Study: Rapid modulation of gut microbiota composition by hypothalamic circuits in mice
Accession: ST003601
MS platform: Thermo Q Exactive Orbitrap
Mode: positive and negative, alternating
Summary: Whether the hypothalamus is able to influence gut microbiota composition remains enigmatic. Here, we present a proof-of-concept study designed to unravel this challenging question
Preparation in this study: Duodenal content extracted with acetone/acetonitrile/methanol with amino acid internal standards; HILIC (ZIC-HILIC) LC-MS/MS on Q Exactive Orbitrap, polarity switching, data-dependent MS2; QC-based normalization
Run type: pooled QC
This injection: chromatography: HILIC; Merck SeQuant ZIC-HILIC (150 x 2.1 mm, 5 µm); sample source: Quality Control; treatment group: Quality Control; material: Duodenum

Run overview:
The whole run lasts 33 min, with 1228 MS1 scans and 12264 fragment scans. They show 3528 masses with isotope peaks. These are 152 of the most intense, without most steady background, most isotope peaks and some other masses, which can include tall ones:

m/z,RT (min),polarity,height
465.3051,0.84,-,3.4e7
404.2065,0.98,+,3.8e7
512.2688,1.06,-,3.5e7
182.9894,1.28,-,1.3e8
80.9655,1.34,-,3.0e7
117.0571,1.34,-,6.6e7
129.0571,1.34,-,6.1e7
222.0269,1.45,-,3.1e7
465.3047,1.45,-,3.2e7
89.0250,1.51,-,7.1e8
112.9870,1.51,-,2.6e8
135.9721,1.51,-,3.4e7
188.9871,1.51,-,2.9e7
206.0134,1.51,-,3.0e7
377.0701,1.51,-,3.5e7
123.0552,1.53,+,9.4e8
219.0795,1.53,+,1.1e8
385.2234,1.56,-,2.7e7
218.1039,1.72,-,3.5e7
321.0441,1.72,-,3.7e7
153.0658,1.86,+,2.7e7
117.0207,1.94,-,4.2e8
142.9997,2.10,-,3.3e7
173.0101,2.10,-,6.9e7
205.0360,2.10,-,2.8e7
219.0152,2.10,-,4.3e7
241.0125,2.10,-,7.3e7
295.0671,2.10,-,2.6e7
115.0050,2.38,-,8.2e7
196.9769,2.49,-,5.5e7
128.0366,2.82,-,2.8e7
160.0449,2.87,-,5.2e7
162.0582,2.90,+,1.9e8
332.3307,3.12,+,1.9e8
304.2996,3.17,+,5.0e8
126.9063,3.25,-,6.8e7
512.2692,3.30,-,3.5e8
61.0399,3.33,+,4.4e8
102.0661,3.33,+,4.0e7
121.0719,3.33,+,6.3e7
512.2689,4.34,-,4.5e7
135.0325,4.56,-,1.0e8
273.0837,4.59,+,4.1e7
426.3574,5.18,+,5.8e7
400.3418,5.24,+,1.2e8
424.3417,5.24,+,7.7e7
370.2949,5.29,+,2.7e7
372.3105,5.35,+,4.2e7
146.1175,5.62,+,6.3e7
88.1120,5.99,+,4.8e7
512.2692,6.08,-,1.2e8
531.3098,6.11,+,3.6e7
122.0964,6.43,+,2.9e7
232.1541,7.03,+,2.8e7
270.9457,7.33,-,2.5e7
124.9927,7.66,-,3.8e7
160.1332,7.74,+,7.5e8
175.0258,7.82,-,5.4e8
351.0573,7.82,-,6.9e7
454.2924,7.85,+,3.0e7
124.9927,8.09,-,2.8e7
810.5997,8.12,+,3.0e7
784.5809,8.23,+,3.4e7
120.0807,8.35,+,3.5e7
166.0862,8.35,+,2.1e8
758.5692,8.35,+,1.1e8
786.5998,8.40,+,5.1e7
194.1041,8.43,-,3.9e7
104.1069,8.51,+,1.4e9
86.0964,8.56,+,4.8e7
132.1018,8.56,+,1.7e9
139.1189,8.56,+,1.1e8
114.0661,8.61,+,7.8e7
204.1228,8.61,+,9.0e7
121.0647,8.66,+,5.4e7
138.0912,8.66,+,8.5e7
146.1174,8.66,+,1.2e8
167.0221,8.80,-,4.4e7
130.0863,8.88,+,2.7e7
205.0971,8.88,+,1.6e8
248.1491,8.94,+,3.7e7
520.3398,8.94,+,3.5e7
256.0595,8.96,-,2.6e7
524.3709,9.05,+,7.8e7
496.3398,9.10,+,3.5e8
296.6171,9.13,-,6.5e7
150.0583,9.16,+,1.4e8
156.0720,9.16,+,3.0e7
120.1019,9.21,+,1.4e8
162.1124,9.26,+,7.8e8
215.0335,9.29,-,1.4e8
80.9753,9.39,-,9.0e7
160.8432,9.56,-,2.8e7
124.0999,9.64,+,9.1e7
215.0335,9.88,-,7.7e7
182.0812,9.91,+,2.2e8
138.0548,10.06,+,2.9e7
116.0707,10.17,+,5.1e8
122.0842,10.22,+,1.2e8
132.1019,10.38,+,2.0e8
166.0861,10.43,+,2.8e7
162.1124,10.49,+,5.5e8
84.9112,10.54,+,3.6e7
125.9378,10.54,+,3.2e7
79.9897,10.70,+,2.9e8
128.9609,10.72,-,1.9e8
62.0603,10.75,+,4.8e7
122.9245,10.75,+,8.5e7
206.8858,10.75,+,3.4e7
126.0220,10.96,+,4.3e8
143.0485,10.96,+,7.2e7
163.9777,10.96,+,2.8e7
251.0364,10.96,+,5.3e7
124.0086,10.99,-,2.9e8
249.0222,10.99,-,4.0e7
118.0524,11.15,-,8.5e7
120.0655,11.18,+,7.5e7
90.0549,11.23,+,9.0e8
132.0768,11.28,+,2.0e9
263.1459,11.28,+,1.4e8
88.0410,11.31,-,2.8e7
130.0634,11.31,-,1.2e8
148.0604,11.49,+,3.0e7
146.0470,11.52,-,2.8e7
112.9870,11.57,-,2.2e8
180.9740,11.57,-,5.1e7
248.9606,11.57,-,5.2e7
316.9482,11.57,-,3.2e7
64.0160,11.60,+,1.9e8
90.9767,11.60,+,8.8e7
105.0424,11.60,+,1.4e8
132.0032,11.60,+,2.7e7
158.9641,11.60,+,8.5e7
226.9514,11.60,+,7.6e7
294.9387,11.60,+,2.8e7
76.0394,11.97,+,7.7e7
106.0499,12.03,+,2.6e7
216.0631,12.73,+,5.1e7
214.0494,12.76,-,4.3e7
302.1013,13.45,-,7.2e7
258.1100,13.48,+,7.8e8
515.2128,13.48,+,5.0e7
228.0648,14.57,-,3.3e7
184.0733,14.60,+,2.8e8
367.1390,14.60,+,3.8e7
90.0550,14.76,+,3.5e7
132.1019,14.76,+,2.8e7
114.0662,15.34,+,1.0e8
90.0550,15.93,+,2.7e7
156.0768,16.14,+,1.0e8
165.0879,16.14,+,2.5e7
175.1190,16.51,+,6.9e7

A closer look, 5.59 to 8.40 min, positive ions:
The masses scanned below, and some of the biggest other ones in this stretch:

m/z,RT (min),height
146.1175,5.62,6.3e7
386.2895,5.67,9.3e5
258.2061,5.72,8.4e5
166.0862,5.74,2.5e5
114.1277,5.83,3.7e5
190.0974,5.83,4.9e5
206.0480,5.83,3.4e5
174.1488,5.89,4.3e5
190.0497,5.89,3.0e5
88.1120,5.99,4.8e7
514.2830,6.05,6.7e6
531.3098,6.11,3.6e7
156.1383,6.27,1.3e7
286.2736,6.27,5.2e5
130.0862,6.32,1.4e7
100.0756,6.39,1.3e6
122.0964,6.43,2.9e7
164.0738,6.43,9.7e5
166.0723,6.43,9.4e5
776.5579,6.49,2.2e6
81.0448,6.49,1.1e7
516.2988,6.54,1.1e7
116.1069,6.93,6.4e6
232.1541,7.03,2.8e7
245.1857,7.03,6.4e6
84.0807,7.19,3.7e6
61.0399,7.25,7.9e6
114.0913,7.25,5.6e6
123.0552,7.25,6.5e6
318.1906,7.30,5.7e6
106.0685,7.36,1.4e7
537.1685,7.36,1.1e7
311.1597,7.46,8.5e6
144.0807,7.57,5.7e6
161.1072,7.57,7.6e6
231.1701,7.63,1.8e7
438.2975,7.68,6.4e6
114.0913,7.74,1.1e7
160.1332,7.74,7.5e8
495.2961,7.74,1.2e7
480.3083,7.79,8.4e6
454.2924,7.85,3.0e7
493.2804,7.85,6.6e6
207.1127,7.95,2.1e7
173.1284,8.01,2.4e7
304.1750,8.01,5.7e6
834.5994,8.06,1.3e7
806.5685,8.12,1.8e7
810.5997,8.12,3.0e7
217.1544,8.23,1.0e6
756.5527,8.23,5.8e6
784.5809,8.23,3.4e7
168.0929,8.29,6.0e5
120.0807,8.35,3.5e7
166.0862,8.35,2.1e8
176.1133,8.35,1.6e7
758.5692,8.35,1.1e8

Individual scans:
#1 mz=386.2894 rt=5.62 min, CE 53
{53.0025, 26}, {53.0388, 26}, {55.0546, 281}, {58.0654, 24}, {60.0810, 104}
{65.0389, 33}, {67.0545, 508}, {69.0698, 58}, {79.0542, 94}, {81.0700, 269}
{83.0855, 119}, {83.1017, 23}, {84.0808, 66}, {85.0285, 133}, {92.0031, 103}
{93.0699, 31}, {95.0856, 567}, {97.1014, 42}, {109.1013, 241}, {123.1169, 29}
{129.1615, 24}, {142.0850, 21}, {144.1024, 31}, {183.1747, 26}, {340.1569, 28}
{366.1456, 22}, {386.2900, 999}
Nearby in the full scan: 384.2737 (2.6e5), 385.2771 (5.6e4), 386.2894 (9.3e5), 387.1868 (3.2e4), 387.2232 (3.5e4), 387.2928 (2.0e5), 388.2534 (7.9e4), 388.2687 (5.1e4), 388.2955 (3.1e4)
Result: Ion formula C21H40NO5+; adduct and structure open. Confidence 1.00.
Peaks:
m/z 386.2900 C21H40NO5+ precursor
m/z 183.1747 C12H23O+
m/z 144.1024 C7H14NO2+
m/z 123.1169 C9H15+
m/z 109.1013 C8H13+
m/z 97.1014 C7H13+
m/z 95.0856 C7H11+
m/z 93.0699 C7H9+
m/z 85.0285 C4H5O2+
m/z 84.0808 C5H10N+
m/z 83.0855 C6H11+
m/z 81.0700 C6H9+
m/z 79.0542 C6H7+
m/z 69.0698 C5H9+
m/z 67.0545 C5H7+
m/z 65.0389 C5H5+
m/z 60.0810 C3H10N+
m/z 58.0654 C3H8N+
m/z 55.0546 C4H7+
m/z 53.0388 C4H5+
m/z 53.0025 C3HO+

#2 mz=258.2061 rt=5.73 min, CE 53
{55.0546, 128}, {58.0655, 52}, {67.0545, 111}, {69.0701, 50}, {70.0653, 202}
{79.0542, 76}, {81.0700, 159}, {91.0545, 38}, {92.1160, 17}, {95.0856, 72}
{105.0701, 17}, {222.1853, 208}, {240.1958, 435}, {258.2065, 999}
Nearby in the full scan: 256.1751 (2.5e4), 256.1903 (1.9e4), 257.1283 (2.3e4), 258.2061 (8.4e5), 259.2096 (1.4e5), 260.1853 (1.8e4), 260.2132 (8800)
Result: C14H28NO3+; most likely C14H27NO3 as [M+H]+. No structure assigned. Confidence 0.98.
Peaks:
m/z 258.2065 C14H28NO3+ precursor
m/z 240.1958 C14H26NO2+ (H2O lost)
m/z 222.1853 C14H24NO+ (2 H2O lost)
m/z 95.0856 C7H11+
m/z 91.0545 C7H7+
m/z 81.0700 C6H9+
m/z 79.0542 C6H7+
m/z 70.0653 C4H8N+
m/z 69.0701 C5H9+
m/z 67.0545 C5H7+
m/z 58.0655 C3H8N+
m/z 55.0546 C4H7+
Chance of each structure for C14H27NO3 [M+H]+:
CC1NC(CCCCCCCC(=O)O)CCC1O, p=0.46
other, p=0.54

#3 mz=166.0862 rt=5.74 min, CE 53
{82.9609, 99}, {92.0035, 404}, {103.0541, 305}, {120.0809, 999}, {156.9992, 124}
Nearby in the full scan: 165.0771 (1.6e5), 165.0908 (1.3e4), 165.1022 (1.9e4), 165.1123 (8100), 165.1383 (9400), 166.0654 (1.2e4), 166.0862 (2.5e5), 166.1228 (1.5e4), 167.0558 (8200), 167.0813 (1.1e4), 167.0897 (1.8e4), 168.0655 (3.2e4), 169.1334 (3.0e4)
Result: C9H12NO2+; most likely C9H11NO2 as [M+H]+. No structure assigned. Confidence 0.88.
Peaks:
m/z 120.0809 C8H10N+ (CH2O2 lost)
m/z 103.0541 C8H7+ (CH5NO2 lost)
Chance of each structure for C9H11NO2 [M+H]+:
Phenylalanine, NC(Cc1ccccc1)C(=O)O, p=0.34
other, p=0.66

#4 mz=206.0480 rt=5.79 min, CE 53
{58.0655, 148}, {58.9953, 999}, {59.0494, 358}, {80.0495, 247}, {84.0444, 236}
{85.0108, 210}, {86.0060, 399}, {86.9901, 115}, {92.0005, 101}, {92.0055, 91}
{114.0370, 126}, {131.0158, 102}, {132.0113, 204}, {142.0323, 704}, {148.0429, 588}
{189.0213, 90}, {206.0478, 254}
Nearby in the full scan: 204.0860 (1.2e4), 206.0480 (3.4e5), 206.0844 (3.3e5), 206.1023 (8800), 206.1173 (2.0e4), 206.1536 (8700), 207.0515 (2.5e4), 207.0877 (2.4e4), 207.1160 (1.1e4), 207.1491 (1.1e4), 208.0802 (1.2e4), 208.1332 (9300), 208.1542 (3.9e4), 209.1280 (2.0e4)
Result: C7H12NO4S+; most likely C7H11NO4S as [M+H]+. No structure assigned. Confidence 0.90. Class: Carboxylic acids and derivatives.
Peaks:
m/z 206.0478 C7H12NO4S+ precursor
m/z 189.0213 C7H9O4S+ (NH3 lost)
m/z 148.0429 C5H10NO2S+ (C2H2O2 lost)
m/z 142.0323 C6H8NOS+ (CH2O2 + H2O lost)
m/z 132.0113 C4H6NO2S+ (C3H6O2 lost)
m/z 131.0158 C5H7O2S+ (C2H5NO2 lost)
m/z 114.0370 C5H8NS+ (C2H4O4 lost)
m/z 86.9901 C3H3OS+
m/z 86.0060 C3H4NS+
m/z 85.0108 C4H5S+
m/z 84.0444 C4H6NO+
m/z 80.0495 C5H6N+
m/z 59.0494 C3H7O+
m/z 58.9953 C2H3S+
m/z 58.0655 C3H8N+
Chance of each structure for C7H11NO4S [M+H]+:
CC(C(=O)O)C1NC(C(=O)O)CS1 (in silico), p=0.12
other, p=0.88

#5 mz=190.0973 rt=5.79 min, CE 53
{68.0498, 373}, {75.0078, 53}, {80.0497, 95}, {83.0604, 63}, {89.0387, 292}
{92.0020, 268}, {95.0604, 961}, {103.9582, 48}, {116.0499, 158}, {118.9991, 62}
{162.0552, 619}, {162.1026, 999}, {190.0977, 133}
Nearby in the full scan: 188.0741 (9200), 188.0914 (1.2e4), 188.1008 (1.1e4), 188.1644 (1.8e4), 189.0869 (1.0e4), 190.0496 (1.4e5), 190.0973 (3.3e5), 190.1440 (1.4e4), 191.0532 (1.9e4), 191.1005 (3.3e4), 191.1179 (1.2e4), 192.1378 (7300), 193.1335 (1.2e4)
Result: Ion formula C10H12N3O+; adduct and structure open. Confidence 0.99.
Peaks:
m/z 190.0977 C10H12N3O+ precursor
m/z 162.1026 C9H12N3+ (CO lost)
m/z 116.0499 C8H6N+ (C2H6N2O lost)
m/z 95.0604 C5H7N2+ (C5H5NO lost)
m/z 89.0387 C7H5+
m/z 83.0604 C4H7N2+
m/z 80.0497 C5H6N+
m/z 68.0498 C4H6N+
Chance of each structure for C10H11N3O [M+H]+:
O=Cc1cccn1CCc1cnc[nH]1 (in silico), p=0.14
O=Cc1ccn(CCc2cnc[nH]2)c1 (in silico), p=0.04
other, p=0.82

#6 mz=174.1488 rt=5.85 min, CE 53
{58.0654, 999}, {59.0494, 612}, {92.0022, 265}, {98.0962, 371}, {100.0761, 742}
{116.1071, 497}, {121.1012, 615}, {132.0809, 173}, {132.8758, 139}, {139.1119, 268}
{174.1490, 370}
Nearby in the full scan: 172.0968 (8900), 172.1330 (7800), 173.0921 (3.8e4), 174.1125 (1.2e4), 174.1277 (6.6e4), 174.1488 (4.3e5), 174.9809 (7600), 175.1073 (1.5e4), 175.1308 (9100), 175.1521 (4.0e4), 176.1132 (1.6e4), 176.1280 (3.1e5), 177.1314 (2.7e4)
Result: Ion formula C9H20NO2+; adduct and structure open. Confidence 0.99.
Peaks:
m/z 174.1490 C9H20NO2+ precursor
m/z 139.1119 C9H15O+ (H2O + NH3 lost)
m/z 121.1012 C9H13+ (2 H2O + NH3 lost)
m/z 116.1071 C6H14NO+ (C3H6O lost)
m/z 100.0761 C5H10NO+ (C4H10O lost)
m/z 98.0962 C6H12N+ (C3H8O2 lost)
m/z 59.0494 C3H7O+
m/z 58.0654 C3H8N+

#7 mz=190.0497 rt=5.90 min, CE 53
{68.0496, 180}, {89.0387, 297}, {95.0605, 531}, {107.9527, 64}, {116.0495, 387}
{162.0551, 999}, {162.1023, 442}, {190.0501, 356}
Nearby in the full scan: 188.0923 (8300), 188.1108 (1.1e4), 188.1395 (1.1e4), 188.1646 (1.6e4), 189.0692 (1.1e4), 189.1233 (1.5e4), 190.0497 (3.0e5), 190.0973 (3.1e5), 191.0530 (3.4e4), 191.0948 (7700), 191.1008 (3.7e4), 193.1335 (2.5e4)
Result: C10H8NO3+; most likely C10H7NO3 as [M+H]+. No structure assigned. Confidence 0.97.
Peaks:
m/z 190.0501 C10H8NO3+ precursor
m/z 162.0551 C9H8NO2+ (CO lost)
m/z 116.0495 C8H6N+ (C2H2O3 lost)
m/z 89.0387 C7H5+
Chance of each structure for C10H7NO3 [M+H]+:
Kynurenic acid, O=C(O)c1cc(=O)c2ccccc2[nH]1, p=0.26
8-hydroxy-2-quinolinecarboxylic acid, O=C(O)c1ccc2cccc(O)c2n1, p=0.14
3-Hydroxyquinoline-2-carboxylic acid, O=C(O)c1nc2ccccc2cc1O, p=0.11
other, p=0.49

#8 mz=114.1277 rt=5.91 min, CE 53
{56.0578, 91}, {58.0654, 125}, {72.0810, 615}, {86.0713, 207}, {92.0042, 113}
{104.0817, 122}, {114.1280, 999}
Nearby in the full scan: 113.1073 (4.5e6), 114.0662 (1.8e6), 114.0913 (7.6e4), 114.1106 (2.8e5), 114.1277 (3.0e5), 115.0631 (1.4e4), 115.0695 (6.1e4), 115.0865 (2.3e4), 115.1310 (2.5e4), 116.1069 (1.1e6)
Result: Ion formula C7H16N+; adduct and structure open. Confidence 0.99. Class: Organonitrogen compounds.
Peaks:
m/z 114.1280 C7H16N+ precursor
m/z 72.0810 C4H10N+ (C3H6 lost)
m/z 58.0654 C3H8N+ (C4H8 lost)

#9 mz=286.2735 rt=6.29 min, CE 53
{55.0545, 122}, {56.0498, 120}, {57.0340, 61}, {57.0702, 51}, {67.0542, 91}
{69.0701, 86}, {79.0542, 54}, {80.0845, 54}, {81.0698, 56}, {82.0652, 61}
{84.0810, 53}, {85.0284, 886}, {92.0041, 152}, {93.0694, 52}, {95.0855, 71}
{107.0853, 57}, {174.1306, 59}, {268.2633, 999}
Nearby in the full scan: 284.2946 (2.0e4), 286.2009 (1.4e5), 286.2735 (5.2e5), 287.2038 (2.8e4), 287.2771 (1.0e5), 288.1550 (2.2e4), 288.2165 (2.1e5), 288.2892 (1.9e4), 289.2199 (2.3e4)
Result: C17H36NO2+; most likely C17H35NO2 as [M+H]+. No structure assigned. Confidence 0.94.
Peaks:
m/z 268.2633 C17H34NO+ (H2O lost)
m/z 107.0853 C8H11+
m/z 95.0855 C7H11+
m/z 93.0694 C7H9+
m/z 85.0284 C4H5O2+
m/z 84.0810 C5H10N+
m/z 82.0652 C5H8N+
m/z 81.0698 C6H9+
m/z 79.0542 C6H7+
m/z 69.0701 C5H9+
m/z 67.0542 C5H7+
m/z 57.0702 C4H9+
m/z 57.0340 C3H5O+
m/z 56.0498 C3H6N+
m/z 55.0545 C4H7+
Chance of each structure for C17H35NO2 [M+H]+:
CCCCCCCCCCCC1CCC(O)C(CO)N1 (in silico), p=0.10
other, p=0.90

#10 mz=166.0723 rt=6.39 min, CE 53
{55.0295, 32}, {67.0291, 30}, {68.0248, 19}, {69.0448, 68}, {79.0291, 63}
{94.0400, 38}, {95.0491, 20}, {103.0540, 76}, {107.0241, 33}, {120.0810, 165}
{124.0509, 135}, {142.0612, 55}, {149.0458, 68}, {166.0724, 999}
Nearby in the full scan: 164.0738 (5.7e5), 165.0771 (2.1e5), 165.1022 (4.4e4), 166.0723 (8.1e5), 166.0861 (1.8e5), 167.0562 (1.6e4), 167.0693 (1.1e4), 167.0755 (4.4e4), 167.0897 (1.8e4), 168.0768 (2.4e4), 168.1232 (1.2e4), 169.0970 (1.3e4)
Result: Ion formula C6H8N5O+; adduct and structure open. Confidence 1.00.
Peaks:
m/z 166.0724 C6H8N5O+ precursor
m/z 149.0458 C6H5N4O+ (NH3 lost)
m/z 124.0509 C5H6N3O+ (CH2N2 lost)
m/z 107.0241 C5H3N2O+ (CH5N3 lost)
m/z 94.0400 C4H4N3+ (C2H4N2O lost)
m/z 79.0291 C4H3N2+ (C2H5N3O lost)
m/z 69.0448 C3H5N2+ (C3H3N3O lost)
m/z 67.0291 C3H3N2+ (C3H5N3O lost)
m/z 55.0295 C2H3N2+

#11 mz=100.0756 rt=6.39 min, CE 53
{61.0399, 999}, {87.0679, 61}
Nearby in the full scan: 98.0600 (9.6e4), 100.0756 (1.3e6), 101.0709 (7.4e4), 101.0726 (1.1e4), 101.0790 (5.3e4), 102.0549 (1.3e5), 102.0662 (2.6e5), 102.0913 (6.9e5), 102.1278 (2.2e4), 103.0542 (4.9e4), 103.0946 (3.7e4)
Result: Ion formula probably C5H10NO+. Much of the strong signal is not assigned to this ion.

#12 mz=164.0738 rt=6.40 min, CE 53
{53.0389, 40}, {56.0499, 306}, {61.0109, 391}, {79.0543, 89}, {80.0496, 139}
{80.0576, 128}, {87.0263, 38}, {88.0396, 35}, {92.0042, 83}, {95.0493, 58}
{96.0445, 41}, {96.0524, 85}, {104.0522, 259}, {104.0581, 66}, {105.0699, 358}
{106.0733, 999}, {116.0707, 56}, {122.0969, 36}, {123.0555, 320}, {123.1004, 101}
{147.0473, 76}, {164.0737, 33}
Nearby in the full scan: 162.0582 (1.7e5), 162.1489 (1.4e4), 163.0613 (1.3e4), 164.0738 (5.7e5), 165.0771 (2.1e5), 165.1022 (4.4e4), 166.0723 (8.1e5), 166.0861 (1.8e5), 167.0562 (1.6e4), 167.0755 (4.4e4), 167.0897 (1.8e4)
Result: Losses from the precursor: C2H4O2 to 104.0522. Fragments with one fitting formula: 116.0707 C5H10NO2+, 56.0499 C3H6N+. Formula: undetermined. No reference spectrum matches.

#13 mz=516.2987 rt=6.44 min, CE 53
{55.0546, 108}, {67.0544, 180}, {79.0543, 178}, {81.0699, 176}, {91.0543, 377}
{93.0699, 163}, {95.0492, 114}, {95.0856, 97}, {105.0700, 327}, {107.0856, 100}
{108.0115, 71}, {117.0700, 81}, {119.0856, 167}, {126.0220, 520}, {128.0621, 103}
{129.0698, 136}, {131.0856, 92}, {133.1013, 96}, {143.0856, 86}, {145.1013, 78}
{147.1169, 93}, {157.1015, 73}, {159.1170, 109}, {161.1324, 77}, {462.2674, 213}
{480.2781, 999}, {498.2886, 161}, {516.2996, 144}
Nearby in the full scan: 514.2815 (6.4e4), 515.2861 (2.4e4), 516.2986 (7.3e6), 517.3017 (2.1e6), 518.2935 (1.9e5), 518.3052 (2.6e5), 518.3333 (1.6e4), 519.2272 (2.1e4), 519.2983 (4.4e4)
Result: [M+H]+ of C26H45NO7S; a weak lead is taurohyocholic acid, CC(CCC(=O)NCCS(=O)(=O)O)C1CCC2C3C(O)C(O)C4CC(O)CCC4(C)C3CCC12C or something close to it. Confidence 0.61. Class: Steroids and steroid derivatives.
Peaks:
m/z 516.2996 C26H46NO7S+ precursor
m/z 498.2886 C26H44NO6S+ (H2O lost)
m/z 480.2781 C26H42NO5S+ (2 H2O lost)
m/z 462.2674 C26H40NO4S+ (3 H2O lost)
m/z 161.1324 C12H17+
m/z 159.1170 C12H15+
m/z 157.1015 C12H13+
m/z 147.1169 C11H15+
m/z 145.1013 C11H13+
m/z 143.0856 C11H11+
m/z 133.1013 C10H13+
m/z 131.0856 C10H11+
m/z 129.0698 C10H9+
m/z 128.0621 C10H8+•
m/z 126.0220 C2H8NO3S+
m/z 119.0856 C9H11+
m/z 117.0700 C9H9+
m/z 108.0115 C2H6NO2S+
m/z 107.0856 C8H11+
m/z 105.0700 C8H9+
m/z 95.0856 C7H11+
m/z 95.0492 C6H7O+
m/z 93.0699 C7H9+
m/z 91.0543 C7H7+
m/z 81.0699 C6H9+
m/z 79.0543 C6H7+
m/z 67.0544 C5H7+
m/z 55.0546 C4H7+

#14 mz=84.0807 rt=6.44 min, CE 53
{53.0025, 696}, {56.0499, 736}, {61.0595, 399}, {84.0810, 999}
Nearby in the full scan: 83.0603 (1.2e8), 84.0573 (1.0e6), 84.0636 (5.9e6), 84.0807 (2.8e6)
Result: C5H10N+; most likely C5H9N as [M+H]+. No structure assigned. The spectrum may be mixed.

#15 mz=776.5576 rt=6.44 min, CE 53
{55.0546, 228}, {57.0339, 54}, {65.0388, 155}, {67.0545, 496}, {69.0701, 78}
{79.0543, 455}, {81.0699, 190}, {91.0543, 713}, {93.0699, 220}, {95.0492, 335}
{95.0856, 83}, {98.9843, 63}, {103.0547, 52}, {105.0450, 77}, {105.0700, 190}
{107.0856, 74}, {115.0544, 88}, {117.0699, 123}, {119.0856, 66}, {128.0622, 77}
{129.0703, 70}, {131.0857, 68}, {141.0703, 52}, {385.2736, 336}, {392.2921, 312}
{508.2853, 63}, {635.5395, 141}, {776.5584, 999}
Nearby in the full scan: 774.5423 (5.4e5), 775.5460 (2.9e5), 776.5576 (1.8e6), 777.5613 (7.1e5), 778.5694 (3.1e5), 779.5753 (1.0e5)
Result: Ion formula probably C45H79NO7P+. Confidence 0.59.
Peaks:
m/z 776.5584 C45H79NO7P+ precursor
m/z 635.5395 C43H71O3+
m/z 392.2921 C20H43NO4P+
m/z 385.2736 C25H37O3+
m/z 141.0703 C11H9+
m/z 131.0857 C10H11+
m/z 129.0703 C10H9+
m/z 119.0856 C9H11+
m/z 117.0699 C9H9+
m/z 115.0544 C9H7+
m/z 107.0856 C8H11+
m/z 105.0700 C8H9+
m/z 103.0547 C8H7+
m/z 98.9843 H4O4P+
m/z 95.0856 C7H11+
m/z 95.0492 C6H7O+
m/z 93.0699 C7H9+
m/z 91.0543 C7H7+
m/z 81.0699 C6H9+
m/z 79.0543 C6H7+
m/z 69.0701 C5H9+
m/z 67.0545 C5H7+
m/z 65.0388 C5H5+
m/z 57.0339 C3H5O+
m/z 55.0546 C4H7+

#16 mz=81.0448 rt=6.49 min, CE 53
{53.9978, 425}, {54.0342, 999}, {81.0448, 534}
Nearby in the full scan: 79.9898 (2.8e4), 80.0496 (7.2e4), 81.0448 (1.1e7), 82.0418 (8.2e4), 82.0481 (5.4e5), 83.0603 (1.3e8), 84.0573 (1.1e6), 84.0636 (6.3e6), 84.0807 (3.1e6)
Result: C4H5N2+; most likely C4H4N2 as [M+H]+. No structure assigned. Confidence 0.85.
Peaks:
m/z 81.0448 C4H5N2+ precursor
m/z 54.0342 C3H4N+ (HCN lost)
Chance of each structure for C4H4N2 [M+H]+:
Pyrimidine, c1cncnc1, p=0.37
Pyrazine, c1cnccn1, p=0.15
Pyridazine, c1ccnnc1, p=0.07
other, p=0.41

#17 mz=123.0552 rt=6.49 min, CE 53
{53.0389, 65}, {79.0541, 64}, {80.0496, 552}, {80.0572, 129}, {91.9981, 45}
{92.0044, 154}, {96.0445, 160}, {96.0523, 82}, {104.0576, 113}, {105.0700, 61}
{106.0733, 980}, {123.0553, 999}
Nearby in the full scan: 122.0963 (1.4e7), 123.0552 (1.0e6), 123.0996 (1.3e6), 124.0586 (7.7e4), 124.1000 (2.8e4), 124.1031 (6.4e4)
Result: Ion formula C6H7N2O+; adduct and structure open. The spectrum may be mixed.

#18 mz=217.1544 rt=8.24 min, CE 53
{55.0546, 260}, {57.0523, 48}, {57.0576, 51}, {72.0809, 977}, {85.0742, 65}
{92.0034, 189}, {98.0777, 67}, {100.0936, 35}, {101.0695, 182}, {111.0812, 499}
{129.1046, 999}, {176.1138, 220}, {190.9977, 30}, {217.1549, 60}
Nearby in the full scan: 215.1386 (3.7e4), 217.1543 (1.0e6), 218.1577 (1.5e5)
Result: Ion formula probably C10H21N2O3+. Confidence 0.59. Class: Carboxylic acids and derivatives.
Peaks:
m/z 217.1549 C10H21N2O3+ precursor
m/z 111.0812 C7H11O+
m/z 72.0809 C4H10N+
m/z 55.0546 C4H7+
Chance of each structure for C10H20N2O3 [M+H]+:
Valylvaline, CC(C)C(N)C(=O)NC(C(=O)O)C(C)C, p=0.18
other, p=0.82

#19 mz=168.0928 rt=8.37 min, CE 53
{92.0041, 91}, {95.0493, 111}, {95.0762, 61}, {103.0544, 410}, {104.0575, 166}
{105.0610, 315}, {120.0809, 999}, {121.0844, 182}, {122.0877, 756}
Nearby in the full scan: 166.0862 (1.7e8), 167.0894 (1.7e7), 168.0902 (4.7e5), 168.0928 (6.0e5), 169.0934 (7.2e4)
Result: Likely Phenylalanine, NC(Cc1ccccc1)C(=O)O (C9H11NO2, [M+H]+). Confidence 0.89. Class: Carboxylic acids and derivatives. What was isolated is the M+2 isotope of that ion.

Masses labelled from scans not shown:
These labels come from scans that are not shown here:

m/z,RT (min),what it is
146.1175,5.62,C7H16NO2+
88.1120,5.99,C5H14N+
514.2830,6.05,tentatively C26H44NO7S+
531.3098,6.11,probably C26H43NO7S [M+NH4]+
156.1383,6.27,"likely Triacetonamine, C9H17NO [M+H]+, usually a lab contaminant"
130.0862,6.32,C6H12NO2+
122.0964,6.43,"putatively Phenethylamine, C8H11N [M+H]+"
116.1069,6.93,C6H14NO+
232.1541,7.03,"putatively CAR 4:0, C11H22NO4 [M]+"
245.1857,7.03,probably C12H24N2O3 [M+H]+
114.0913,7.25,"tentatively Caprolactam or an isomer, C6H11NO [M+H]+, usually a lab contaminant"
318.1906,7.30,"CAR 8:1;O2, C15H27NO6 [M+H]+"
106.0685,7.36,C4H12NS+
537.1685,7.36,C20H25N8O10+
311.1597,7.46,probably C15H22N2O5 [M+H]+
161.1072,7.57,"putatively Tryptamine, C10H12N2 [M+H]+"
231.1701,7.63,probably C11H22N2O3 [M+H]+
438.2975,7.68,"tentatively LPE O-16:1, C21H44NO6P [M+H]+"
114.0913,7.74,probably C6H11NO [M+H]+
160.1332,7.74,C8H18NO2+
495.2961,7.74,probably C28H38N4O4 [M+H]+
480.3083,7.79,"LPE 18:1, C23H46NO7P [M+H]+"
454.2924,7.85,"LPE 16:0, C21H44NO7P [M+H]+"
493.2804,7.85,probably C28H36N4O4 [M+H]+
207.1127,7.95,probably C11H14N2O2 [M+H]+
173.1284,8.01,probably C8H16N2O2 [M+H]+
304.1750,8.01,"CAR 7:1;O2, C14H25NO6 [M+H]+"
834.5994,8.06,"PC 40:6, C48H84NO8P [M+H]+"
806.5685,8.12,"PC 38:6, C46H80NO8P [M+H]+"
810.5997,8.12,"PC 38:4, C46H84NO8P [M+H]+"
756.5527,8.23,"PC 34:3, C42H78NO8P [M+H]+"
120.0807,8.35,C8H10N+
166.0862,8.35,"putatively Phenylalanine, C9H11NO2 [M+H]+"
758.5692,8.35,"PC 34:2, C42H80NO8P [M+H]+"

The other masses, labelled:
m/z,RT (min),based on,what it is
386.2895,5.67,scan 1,C21H40NO5+
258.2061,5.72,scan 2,probably C14H27NO3 [M+H]+
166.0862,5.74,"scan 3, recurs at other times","probably C9H11NO2 [M+H]+ (perhaps background, or a peak's tail)"
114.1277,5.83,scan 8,C7H16N+
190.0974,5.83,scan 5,C10H12N3O+
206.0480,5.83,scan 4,probably C7H11NO4S [M+H]+
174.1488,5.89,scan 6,C9H20NO2+
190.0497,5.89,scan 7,probably C10H7NO3 [M+H]+
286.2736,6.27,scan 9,probably C17H35NO2 [M+H]+
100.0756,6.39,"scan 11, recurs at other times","tentatively C5H10NO+ (the spectrum may be mixed) (perhaps background, or a peak's tail)"
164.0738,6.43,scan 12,unlabelled
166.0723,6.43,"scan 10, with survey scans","probably an isotope peak of 164.0738, and not the ion that its scan alone suggests"
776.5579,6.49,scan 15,tentatively C45H79NO7P+
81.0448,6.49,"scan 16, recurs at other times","probably C4H4N2 [M+H]+ (perhaps background, or a peak's tail)"
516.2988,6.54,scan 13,"tentatively taurohyocholic acid or an isomer, C26H45NO7S [M+H]+"
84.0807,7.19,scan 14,probably C5H9N [M+H]+ (the spectrum may be mixed)
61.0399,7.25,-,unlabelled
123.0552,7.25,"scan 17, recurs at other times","probably C6H7N2O+ (the spectrum may be mixed) (perhaps background, or a peak's tail)"
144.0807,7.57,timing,probably [M+H-NH3]+ of the molecule that gives 161.1072 (putatively Tryptamine)
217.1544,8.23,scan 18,tentatively C10H21N2O3+
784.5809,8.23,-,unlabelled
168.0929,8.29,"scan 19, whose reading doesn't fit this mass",unlabelled
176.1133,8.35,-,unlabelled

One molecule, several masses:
- At 7.57 min, 2 masses probably come from one molecule, putatively Tryptamine (C10H12N2): 161.1072 [M+H]+ and 144.0807 [M+H-NH3]+.